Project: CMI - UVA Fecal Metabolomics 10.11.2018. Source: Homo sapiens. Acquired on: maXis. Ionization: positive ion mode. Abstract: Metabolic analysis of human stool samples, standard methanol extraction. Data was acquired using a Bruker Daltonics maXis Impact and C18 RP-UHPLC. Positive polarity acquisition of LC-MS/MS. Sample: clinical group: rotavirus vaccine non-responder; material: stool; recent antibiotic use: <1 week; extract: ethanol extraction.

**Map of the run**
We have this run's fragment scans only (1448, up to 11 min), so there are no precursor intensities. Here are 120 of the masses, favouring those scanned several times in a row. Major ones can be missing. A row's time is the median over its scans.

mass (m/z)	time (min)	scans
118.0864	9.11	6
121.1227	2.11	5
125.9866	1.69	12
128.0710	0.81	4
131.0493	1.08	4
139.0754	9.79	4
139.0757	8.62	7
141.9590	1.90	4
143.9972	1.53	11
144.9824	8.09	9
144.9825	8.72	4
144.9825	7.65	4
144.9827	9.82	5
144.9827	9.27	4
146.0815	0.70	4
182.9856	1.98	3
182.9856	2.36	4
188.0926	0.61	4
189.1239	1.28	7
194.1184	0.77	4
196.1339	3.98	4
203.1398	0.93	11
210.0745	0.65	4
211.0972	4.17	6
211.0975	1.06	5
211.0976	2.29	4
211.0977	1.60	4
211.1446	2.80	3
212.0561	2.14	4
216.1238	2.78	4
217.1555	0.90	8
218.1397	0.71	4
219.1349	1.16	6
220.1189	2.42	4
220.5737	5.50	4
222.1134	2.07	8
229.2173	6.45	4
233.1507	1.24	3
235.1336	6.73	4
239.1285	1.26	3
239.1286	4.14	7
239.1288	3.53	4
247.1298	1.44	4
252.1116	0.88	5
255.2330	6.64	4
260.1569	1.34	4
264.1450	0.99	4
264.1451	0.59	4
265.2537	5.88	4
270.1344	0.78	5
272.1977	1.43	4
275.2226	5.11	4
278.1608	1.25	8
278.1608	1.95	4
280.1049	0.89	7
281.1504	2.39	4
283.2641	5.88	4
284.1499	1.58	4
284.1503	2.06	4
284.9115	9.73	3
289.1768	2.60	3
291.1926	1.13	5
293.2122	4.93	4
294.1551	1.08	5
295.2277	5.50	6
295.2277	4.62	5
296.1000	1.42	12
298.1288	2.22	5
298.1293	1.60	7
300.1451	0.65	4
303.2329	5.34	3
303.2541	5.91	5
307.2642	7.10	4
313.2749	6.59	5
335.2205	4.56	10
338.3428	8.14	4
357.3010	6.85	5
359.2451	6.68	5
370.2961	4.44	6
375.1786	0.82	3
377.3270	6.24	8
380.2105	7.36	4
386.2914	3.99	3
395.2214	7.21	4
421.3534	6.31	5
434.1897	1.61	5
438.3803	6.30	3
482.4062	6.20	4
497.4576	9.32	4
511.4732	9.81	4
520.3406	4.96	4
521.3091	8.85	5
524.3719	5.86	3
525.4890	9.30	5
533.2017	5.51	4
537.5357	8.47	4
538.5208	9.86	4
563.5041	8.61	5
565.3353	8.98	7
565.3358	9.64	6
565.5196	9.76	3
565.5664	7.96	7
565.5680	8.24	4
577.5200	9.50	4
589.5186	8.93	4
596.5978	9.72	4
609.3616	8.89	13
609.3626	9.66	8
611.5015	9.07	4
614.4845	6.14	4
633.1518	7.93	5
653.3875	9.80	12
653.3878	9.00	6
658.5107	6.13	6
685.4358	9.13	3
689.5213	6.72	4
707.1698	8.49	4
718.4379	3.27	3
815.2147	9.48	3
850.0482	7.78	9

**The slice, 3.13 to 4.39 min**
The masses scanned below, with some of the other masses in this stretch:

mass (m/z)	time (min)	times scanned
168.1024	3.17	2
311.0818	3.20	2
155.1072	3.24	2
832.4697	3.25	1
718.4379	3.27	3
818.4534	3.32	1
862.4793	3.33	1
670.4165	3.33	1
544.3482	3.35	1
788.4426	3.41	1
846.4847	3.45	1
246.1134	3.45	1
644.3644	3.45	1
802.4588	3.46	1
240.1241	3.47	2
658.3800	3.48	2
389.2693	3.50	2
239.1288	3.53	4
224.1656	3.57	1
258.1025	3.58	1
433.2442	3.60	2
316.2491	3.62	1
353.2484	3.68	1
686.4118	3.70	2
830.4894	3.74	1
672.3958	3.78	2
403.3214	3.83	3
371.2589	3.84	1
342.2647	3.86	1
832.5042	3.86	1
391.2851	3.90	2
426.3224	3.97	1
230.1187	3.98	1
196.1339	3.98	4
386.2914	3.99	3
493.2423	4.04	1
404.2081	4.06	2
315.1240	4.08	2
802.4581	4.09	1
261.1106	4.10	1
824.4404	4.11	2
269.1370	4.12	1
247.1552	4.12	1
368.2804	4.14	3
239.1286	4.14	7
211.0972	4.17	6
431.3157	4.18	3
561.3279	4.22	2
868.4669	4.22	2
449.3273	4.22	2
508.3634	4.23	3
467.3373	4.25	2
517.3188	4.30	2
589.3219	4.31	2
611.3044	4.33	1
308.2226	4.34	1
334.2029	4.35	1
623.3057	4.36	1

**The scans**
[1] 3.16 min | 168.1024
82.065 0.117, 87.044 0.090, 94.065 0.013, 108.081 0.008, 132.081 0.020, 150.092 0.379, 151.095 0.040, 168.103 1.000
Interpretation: Likely formula C9H13NO2 ([M+H]+, ion C9H14NO2+). Confidence 0.97.
Annotated peaks:
82.065 C5H8N+ (C4H6O2 lost)
87.044 C4H7O2+ (C5H7N lost)
132.081 C9H10N+ (2 H2O lost)
150.092 C9H12NO+ (H2O lost)
168.103 precursor

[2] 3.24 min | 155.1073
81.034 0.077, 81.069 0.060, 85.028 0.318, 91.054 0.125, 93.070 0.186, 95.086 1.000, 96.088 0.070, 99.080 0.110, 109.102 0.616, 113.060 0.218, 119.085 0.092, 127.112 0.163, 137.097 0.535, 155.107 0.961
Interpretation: Likely formula C9H14O2 ([M+H]+, ion C9H15O2+). Confidence 0.91.
Annotated peaks:
81.034 C5H5O+ (C4H10O lost)
85.028 C4H5O2+ (C5H10 lost)
91.054 C7H7+
93.070 C7H9+ (C2H6O2 lost)
95.086 C7H11+ (C2H4O2 lost)
99.080 C6H11O+ (C3H4O lost)
109.102 C8H13+ (CH2O2 lost)
113.060 C6H9O2+ (C3H6 lost)
127.112 C8H15O+ (CO lost)
137.097 C9H13O+ (H2O lost)
155.107 precursor
Candidates for C9H14O2 [M+H]+, with the chance of each:
5-pent-1-enyloxolan-2-one, CCCC=CC1CCC(=O)O1 0.14
5-(3-methylbut-1-enyl)oxolan-2-one, CC(C)C=CC1CCC(=O)O1 0.04
none of these 0.82

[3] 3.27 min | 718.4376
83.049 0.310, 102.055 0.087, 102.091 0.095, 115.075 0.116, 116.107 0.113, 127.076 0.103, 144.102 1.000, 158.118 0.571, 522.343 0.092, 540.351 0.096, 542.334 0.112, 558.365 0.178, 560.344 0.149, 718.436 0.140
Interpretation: Likely formula C36H63NO13 ([M+H]+, ion C36H64NO13+). Confidence 0.92. Class: Organooxygen compounds.
Annotated peaks:
83.049 C5H7O+
102.055 C4H8NO2+
102.091 C5H12NO+
115.075 C6H11O2+
116.107 C6H14NO+
127.076 C7H11O2+
144.102 C7H14NO2+
158.118 C8H16NO2+
522.343 C29H48NO7+
542.334 C28H48NO9+
558.365 C29H52NO9+
560.344 C28H50NO10+
718.436 precursor

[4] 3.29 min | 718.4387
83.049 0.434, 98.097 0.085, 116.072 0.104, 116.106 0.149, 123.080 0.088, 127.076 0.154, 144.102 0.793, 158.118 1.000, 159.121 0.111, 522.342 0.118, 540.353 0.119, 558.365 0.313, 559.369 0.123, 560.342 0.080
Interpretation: Likely formula C36H63NO13 ([M+H]+, ion C36H64NO13+). Confidence 0.92. Class: Organooxygen compounds.
Annotated peaks:
83.049 C5H7O+
98.097 C6H12N+
116.072 C5H10NO2+
116.106 C6H14NO+
123.080 C8H11O+
127.076 C7H11O2+
144.102 C7H14NO2+
158.118 C8H16NO2+
522.342 C29H48NO7+
540.353 C29H50NO8+
558.365 C29H52NO9+
560.342 C28H50NO10+

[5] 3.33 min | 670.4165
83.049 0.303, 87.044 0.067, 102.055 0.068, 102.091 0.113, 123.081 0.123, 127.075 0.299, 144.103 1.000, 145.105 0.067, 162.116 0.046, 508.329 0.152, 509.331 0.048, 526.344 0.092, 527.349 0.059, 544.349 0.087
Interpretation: Composition C35H60NO11+; not identified further. Confidence 0.99. Class: Organooxygen compounds.
Annotated peaks:
83.049 C5H7O+
87.044 C4H7O2+
102.055 C4H8NO2+
102.091 C5H12NO+
123.081 C8H11O+
127.075 C7H11O2+
144.103 C7H14NO2+
508.329 C28H46NO7+
544.349 C28H50NO9+

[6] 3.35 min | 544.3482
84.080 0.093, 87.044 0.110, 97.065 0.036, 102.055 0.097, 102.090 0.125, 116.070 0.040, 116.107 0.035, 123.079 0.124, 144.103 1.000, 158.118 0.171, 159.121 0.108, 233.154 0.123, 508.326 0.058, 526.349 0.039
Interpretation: Likely formula C28H49NO9 ([M+H]+, ion C28H50NO9+). A better scan would help confirm this. Confidence 0.77.
Annotated peaks:
84.080 C5H10N+
87.044 C4H7O2+
102.055 C4H8NO2+
116.070 C5H10NO2+
144.103 C7H14NO2+
158.118 C8H16NO2+
233.154 C15H21O2+
508.326 C28H46NO7+ (2 H2O lost)
Candidates for C28H49NO9 [M+H]+, with the chance of each:
CCC(O)C(C)(O)C1OC(=O)C(C)C(O)C(C)C(OC2OC(C)CC(NC)C2O)C2(C)CC(C)=C(O2)C1C 0.08
CCC1OC(=O)C(C)C(O)C(C)C(OC2OC(C)CC(NC)C2O)C2(C)CC(C)C3(O2)OC1(C)C(O)C3C (in silico) 0.05
CCC1OC(=O)C(C)C(O)C(C)C(OC2OC(C)CC(NC)C2O)C2(C)CC(C)=C(O2)C(C)C(O)C1(C)O (in silico) 0.03
none of these 0.84

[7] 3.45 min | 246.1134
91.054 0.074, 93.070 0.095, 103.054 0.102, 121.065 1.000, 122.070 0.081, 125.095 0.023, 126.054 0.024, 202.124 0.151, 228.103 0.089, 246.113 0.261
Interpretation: Composition C14H16NO3+; not identified further. Confidence 1.00.
Annotated peaks:
91.054 C7H7+
93.070 C7H9+
103.054 C8H7+
121.065 C8H9O+
228.103 C14H14NO2+ (H2O lost)
246.113 precursor

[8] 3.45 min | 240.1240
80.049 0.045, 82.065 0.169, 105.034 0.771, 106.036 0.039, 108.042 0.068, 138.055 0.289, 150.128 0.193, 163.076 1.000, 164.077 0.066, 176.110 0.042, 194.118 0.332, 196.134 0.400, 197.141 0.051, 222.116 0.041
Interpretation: Likely formula C12H17NO4 ([M+H]+, ion C12H18NO4+). Confidence 0.90.
Annotated peaks:
80.049 C5H6N+
82.065 C5H8N+
105.034 C7H5O+
138.055 C7H8NO2+
150.128 C10H16N+ (C2H2O4 lost)
163.076 C10H11O2+ (C2H7NO2 lost)
194.118 C11H16NO2+ (CH2O2 lost)
196.134 C11H18NO2+ (CO2 lost)

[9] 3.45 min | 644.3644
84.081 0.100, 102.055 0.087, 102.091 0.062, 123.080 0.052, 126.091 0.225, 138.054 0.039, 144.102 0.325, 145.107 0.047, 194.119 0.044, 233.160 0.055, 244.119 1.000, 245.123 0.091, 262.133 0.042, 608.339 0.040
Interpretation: Small ions: 144.102 C7H14NO2+, 102.055 C4H8NO2+, 84.081 C5H10N+.

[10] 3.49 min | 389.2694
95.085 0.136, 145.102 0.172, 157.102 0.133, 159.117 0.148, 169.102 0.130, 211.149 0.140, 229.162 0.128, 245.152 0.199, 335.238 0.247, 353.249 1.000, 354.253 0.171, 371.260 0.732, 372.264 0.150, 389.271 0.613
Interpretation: Composition C24H37O4+; not identified further. Confidence 1.00. Class: Steroids and steroid derivatives.
Annotated peaks:
95.085 C7H11+
145.102 C11H13+
157.102 C12H13+
159.117 C12H15+
211.149 C16H19+
335.238 C24H31O+ (3 H2O lost)
353.249 C24H33O2+ (2 H2O lost)
371.260 C24H35O3+ (H2O lost)
389.271 precursor

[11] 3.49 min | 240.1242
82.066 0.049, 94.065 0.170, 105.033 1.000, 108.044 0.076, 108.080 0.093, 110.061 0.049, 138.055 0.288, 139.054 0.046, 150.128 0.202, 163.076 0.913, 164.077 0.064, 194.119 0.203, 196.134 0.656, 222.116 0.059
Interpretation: Likely formula C12H17NO4 ([M+H]+, ion C12H18NO4+). Confidence 0.89.
Annotated peaks:
82.066 C5H8N+
94.065 C6H8N+
105.033 C7H5O+
108.044 C6H6NO+
108.080 C7H10N+
138.055 C7H8NO2+
139.054 C11H7+
150.128 C10H16N+ (C2H2O4 lost)
163.076 C10H11O2+ (C2H7NO2 lost)
196.134 C11H18NO2+ (CO2 lost)

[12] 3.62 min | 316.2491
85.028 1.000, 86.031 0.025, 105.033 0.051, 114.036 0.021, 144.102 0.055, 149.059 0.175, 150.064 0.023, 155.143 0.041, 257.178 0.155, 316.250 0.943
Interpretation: Composition C17H34NO4+; not identified further. Confidence 1.00. Class: Fatty Acyls.
Annotated peaks:
85.028 C4H5O2+
105.033 C7H5O+
144.102 C7H14NO2+
149.059 C9H9O2+
155.143 C10H19O+
316.250 precursor

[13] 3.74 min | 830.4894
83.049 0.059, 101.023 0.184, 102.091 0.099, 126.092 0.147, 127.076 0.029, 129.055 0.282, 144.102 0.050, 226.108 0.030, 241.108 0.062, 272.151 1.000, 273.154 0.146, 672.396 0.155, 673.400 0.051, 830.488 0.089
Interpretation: Small ions: 129.055 C6H9O3+, 126.092 C7H12NO+, 102.091 C5H12NO+, 101.023 C4H5O3+.

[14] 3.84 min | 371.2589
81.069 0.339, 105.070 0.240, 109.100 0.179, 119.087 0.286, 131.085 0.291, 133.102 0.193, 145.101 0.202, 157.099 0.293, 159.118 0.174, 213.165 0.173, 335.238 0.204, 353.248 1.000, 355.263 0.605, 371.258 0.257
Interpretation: Composition C24H35O3+; not identified further. Confidence 1.00.
Annotated peaks:
81.069 C6H9+
105.070 C8H9+
131.085 C10H11+
133.102 C10H13+
145.101 C11H13+
159.118 C12H15+
335.238 C24H31O+ (2 H2O lost)
353.248 C24H33O2+ (H2O lost)
371.258 precursor

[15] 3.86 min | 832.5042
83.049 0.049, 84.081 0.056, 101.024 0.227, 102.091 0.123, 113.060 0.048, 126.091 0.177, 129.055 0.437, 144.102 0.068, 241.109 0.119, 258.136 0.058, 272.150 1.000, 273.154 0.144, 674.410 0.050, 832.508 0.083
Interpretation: Small ions: 144.102 C7H14NO2+, 129.055 C6H9O3+, 101.024 C4H5O3+, 84.081 C5H10N+.

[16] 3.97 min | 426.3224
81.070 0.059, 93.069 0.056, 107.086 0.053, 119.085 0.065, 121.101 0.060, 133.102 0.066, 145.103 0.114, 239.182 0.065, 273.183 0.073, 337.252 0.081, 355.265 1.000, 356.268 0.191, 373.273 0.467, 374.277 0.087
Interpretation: [M+NH4]+ of C24H40O5: cholic acid, CC(CCC(=O)O)C1CCC2C3C(O)CC4CC(O)CCC4(C)C3CC(O)C12C, or an isomer much like it. Confidence 0.95. Class: Steroids and steroid derivatives.
Annotated peaks:
81.070 C6H9+
93.069 C7H9+
107.086 C8H11+
119.085 C9H11+
121.101 C9H13+
337.252 C24H33O+
355.265 C24H35O2+
373.273 C24H37O3+ (2 H2O + NH3 lost)
Candidates for C24H40O5 [M+NH4]+, with the chance of each:
cholic acid, CC(CCC(=O)O)C1CCC2C3C(O)CC4CC(O)CCC4(C)C3CC(O)C12C 0.44
Muricholic acid, CC(CCC(=O)O)C1CCC2C3C(O)C(O)C4CC(O)CCC4(C)C3CCC12C 0.10
CC(CCC(=O)O)C1C(O)CC2C3C(O)CC4CCCCC4(C)C3CC(O)C21C 0.07
CC(CCC(=O)O)C1CC(O)C2C3CCC4CC(O)CCC4(C)C3C(O)CC12C 0.05
1,3,12-Trihydroxycholan-24-oic acid, CC(CCC(=O)O)C1CCC2C3CCC4CC(O)CC(O)C4(C)C3CC(O)C12C 0.04
none of these 0.30

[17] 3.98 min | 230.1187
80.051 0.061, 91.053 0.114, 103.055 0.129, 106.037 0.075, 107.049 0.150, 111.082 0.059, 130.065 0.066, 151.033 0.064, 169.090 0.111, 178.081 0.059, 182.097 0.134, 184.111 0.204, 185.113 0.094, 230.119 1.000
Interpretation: Small ions: 130.065 C9H8N+, 103.055 C8H7+. Commonly read as 130.065 (indole methylene), though other structures fit.

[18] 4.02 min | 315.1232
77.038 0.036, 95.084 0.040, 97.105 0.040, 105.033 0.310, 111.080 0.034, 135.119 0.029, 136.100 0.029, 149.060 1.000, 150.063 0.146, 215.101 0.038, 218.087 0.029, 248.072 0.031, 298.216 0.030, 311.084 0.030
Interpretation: [M+H]+ of C18H18O5; a weak lead is Diethylene glycol dibenzoate, O=C(OCCOCCOC(=O)c1ccccc1)c1ccccc1 or something close to it. A better scan would help confirm this. Confidence 0.62.
Annotated peaks:
105.033 C7H5O+
149.060 C9H9O2+
Candidates for C18H18O5 [M+H]+, with the chance of each:
Diethylene glycol dibenzoate, O=C(OCCOCCOC(=O)c1ccccc1)c1ccccc1 0.40
none of these 0.60

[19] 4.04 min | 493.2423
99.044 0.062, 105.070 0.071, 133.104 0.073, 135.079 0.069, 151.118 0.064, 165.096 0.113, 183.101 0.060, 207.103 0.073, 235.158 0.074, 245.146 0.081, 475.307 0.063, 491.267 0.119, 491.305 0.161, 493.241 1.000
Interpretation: Tentative composition C24H38NaO9+. Another ion of the same compound would help confirm this.

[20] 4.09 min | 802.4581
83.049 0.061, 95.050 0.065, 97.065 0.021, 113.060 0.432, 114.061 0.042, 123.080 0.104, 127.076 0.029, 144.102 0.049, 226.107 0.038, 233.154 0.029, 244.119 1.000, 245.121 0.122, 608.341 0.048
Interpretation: Likely formula C40H67NO15 ([M+H]+, ion C40H68NO15+). Confidence 0.85. Class: Organooxygen compounds.
Annotated peaks:
83.049 C5H7O+
95.050 C6H7O+
113.060 C6H9O2+
123.080 C8H11O+
144.102 C7H14NO2+
244.119 C11H18NO5+

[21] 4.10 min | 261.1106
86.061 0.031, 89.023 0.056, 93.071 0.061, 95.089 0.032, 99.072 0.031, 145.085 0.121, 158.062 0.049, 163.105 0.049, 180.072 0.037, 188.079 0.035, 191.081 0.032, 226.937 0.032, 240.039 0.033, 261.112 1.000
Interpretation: Small ions: 86.061 C4H8NO+.

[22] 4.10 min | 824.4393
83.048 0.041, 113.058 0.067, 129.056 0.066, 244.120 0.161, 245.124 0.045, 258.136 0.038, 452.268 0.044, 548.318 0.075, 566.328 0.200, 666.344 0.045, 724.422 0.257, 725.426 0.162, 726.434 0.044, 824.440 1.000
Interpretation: Comes out with scan 20, and the two masses fit one molecule, C40H67NO15, as [M+H]+ there and [M+Na]+ here. The ion is then C40H67NNaO15+.

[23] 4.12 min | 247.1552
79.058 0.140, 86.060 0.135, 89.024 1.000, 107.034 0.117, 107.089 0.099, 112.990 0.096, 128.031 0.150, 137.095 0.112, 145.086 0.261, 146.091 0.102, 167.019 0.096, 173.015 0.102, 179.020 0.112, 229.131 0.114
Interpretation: Tentative composition C12H23O5+. Confidence 0.53.
Annotated peaks:
89.024 C3H5O3+
107.034 C3H7O4+
145.086 C7H13O3+
Candidates for C12H22O5 [M+H]+, with the chance of each:
butyl 2-(2-butoxy-2-oxoethoxy)acetate, CCCCOC(=O)COCC(=O)OCCCC 0.10
dibutyl (s)-malate, CCCCOC(=O)CC(O)C(=O)OCCCC 0.04
none of these 0.86

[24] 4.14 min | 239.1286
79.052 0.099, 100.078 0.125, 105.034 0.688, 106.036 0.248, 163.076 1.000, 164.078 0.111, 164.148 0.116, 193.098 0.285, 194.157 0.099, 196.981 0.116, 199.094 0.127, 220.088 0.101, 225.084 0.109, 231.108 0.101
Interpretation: Likely formula C13H18O4 ([M+H]+, ion C13H19O4+). Confidence 0.81. Class: Benzene and substituted derivatives.
Annotated peaks:
105.034 C7H5O+
163.076 C10H11O2+ (C3H8O2 lost)

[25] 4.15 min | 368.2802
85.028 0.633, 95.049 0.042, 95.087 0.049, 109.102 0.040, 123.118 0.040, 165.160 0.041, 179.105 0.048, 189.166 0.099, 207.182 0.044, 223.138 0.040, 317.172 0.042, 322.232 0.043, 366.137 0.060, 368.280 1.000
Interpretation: Composition C21H38NO4+; not identified further. Confidence 0.93. Class: Fatty Acyls.
Annotated peaks:
85.028 C4H5O2+
95.049 C6H7O+
109.102 C8H13+
368.280 precursor

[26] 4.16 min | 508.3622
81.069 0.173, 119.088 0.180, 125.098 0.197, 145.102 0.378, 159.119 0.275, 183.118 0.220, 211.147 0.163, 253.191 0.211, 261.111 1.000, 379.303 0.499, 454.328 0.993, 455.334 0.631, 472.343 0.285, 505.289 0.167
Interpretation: Tentative composition C29H50NO6+. A better scan would help confirm this.

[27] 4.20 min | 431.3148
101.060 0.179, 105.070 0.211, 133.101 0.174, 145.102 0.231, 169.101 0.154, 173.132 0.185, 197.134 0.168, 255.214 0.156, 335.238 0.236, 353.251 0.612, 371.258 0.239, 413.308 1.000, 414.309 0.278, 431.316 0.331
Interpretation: Composition C27H43O4+; not identified further. A better scan would help confirm this.

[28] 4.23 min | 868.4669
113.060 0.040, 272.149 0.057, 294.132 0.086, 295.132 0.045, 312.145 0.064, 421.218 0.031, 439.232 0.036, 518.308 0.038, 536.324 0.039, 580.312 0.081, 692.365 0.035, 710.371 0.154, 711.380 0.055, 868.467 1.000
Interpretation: Small ions: 113.060 C6H9O2+.

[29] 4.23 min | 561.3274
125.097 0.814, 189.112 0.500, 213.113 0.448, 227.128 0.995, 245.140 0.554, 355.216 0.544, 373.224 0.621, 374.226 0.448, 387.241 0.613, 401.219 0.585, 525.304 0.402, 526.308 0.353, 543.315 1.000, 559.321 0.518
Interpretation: Tentative composition C28H49O11+.
Annotated peaks:
125.097 C8H13O+
189.112 C9H17O4+
213.113 C11H17O4+
227.128 C12H19O4+
245.140 C12H21O5+
373.224 C19H33O7+
525.304 C28H45O9+ (2 H2O lost)
543.315 C28H47O10+ (H2O lost)

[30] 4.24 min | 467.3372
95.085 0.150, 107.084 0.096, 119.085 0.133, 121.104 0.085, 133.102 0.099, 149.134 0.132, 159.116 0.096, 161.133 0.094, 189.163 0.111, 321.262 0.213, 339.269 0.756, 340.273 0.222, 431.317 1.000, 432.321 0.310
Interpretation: Likely formula C27H46O6 ([M+H]+, ion C27H47O6+). Confidence 0.98. Class: Steroids and steroid derivatives.
Annotated peaks:
95.085 C7H11+
133.102 C10H13+
159.116 C12H15+
161.133 C12H17+
339.269 C24H35O+
431.317 C27H43O4+ (2 H2O lost)
Candidates for C27H46O6 [M+H]+, with the chance of each:
CC(CCC(=O)OCC(O)CO)C1CCC2C3C(O)CC4CC(O)CCC4(C)C3CCC12C (in silico) 0.07
CC(CCC(=O)OCC(O)CO)C1CCC2C3CC(O)C4CC(O)CCC4(C)C3CCC12C (in silico) 0.05
none of these 0.88

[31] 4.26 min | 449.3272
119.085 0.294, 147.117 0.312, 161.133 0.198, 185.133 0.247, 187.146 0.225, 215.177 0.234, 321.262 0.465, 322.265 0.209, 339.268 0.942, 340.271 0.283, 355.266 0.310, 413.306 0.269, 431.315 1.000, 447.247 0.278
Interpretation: Composition C27H45O5+; not identified further.

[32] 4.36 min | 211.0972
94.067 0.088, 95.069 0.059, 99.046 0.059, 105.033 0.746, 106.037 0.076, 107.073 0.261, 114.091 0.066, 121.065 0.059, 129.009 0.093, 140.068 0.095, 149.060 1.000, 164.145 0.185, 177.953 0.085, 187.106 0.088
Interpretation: Likely formula C11H14O4 ([M+H]+, ion C11H15O4+). Confidence 0.78.
Annotated peaks:
105.033 C7H5O+
121.065 C8H9O+ (C3H6O3 lost)
149.060 C9H9O2+ (C2H6O2 lost)
Candidates for C11H14O4 [M+H]+, with the chance of each:
2-(2-Hydroxyethoxy)ethyl benzoate, O=C(OCCOCCO)c1ccccc1 0.39
none of these 0.61

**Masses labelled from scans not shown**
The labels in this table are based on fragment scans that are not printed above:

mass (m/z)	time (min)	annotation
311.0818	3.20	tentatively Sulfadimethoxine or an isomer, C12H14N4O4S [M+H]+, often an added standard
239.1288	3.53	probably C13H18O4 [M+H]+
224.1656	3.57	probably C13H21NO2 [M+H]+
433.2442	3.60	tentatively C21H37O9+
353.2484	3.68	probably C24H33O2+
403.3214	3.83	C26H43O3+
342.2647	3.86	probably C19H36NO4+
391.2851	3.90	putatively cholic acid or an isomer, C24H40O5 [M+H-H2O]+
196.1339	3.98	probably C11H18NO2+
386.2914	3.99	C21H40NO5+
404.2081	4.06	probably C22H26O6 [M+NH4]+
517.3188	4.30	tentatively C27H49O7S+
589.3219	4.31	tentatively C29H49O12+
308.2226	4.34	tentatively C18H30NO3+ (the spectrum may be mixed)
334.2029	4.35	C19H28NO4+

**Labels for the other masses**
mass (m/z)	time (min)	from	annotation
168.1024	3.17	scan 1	probably C9H13NO2 [M+H]+
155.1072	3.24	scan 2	probably C9H14O2 [M+H]+
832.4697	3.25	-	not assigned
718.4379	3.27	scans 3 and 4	probably C36H63NO13 [M+H]+
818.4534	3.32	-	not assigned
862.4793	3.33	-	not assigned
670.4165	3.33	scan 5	C35H60NO11+
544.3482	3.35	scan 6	probably C28H49NO9 [M+H]+
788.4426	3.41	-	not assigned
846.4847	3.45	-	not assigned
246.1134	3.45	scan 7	C14H16NO3+
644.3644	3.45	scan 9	not assigned
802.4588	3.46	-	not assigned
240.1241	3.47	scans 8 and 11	probably C12H17NO4 [M+H]+
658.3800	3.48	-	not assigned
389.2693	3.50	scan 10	C24H37O4+
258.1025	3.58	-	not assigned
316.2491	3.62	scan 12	C17H34NO4+
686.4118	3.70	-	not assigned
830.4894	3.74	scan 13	not assigned
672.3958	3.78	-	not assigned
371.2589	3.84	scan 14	C24H35O3+
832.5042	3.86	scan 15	not assigned
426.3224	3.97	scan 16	cholic acid or an isomer, C24H40O5 [M+NH4]+
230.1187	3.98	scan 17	not assigned
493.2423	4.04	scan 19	tentatively C24H38NaO9+
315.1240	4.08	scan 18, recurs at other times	tentatively Diethylene glycol dibenzoate or an isomer, C18H18O5 [M+H]+, usually a lab contaminant (perhaps background, or a peak's tail)
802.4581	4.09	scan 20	probably C40H67NO15 [M+H]+
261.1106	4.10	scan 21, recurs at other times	not assigned (perhaps background, or a peak's tail)
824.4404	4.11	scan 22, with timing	probably [M+Na]+ of the molecule that gives 802.4581 (C40H67NO15)
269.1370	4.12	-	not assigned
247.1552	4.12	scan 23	tentatively C12H23O5+
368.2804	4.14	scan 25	C21H38NO4+
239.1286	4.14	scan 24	probably C13H18O4 [M+H]+
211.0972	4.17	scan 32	probably C11H14O4 [M+H]+
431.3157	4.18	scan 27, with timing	probably [M+H-2H2O]+ of the molecule that gives 467.3373 (C27H46O6)
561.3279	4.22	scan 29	tentatively C28H49O11+
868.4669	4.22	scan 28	not assigned
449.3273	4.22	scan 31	probably C27H45O5+
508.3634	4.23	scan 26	tentatively C29H50NO6+
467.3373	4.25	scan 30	probably C27H46O6 [M+H]+
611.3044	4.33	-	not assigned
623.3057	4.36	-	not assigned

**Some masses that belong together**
- At 4.09 min, 2 masses probably come from one molecule, C40H67NO15: 802.4581 [M+H]+ and 824.4404 [M+Na]+.
- At 4.25 min, 2 masses probably come from one molecule, C27H46O6: 467.3373 [M+H]+ and 431.3157 [M+H-2H2O]+.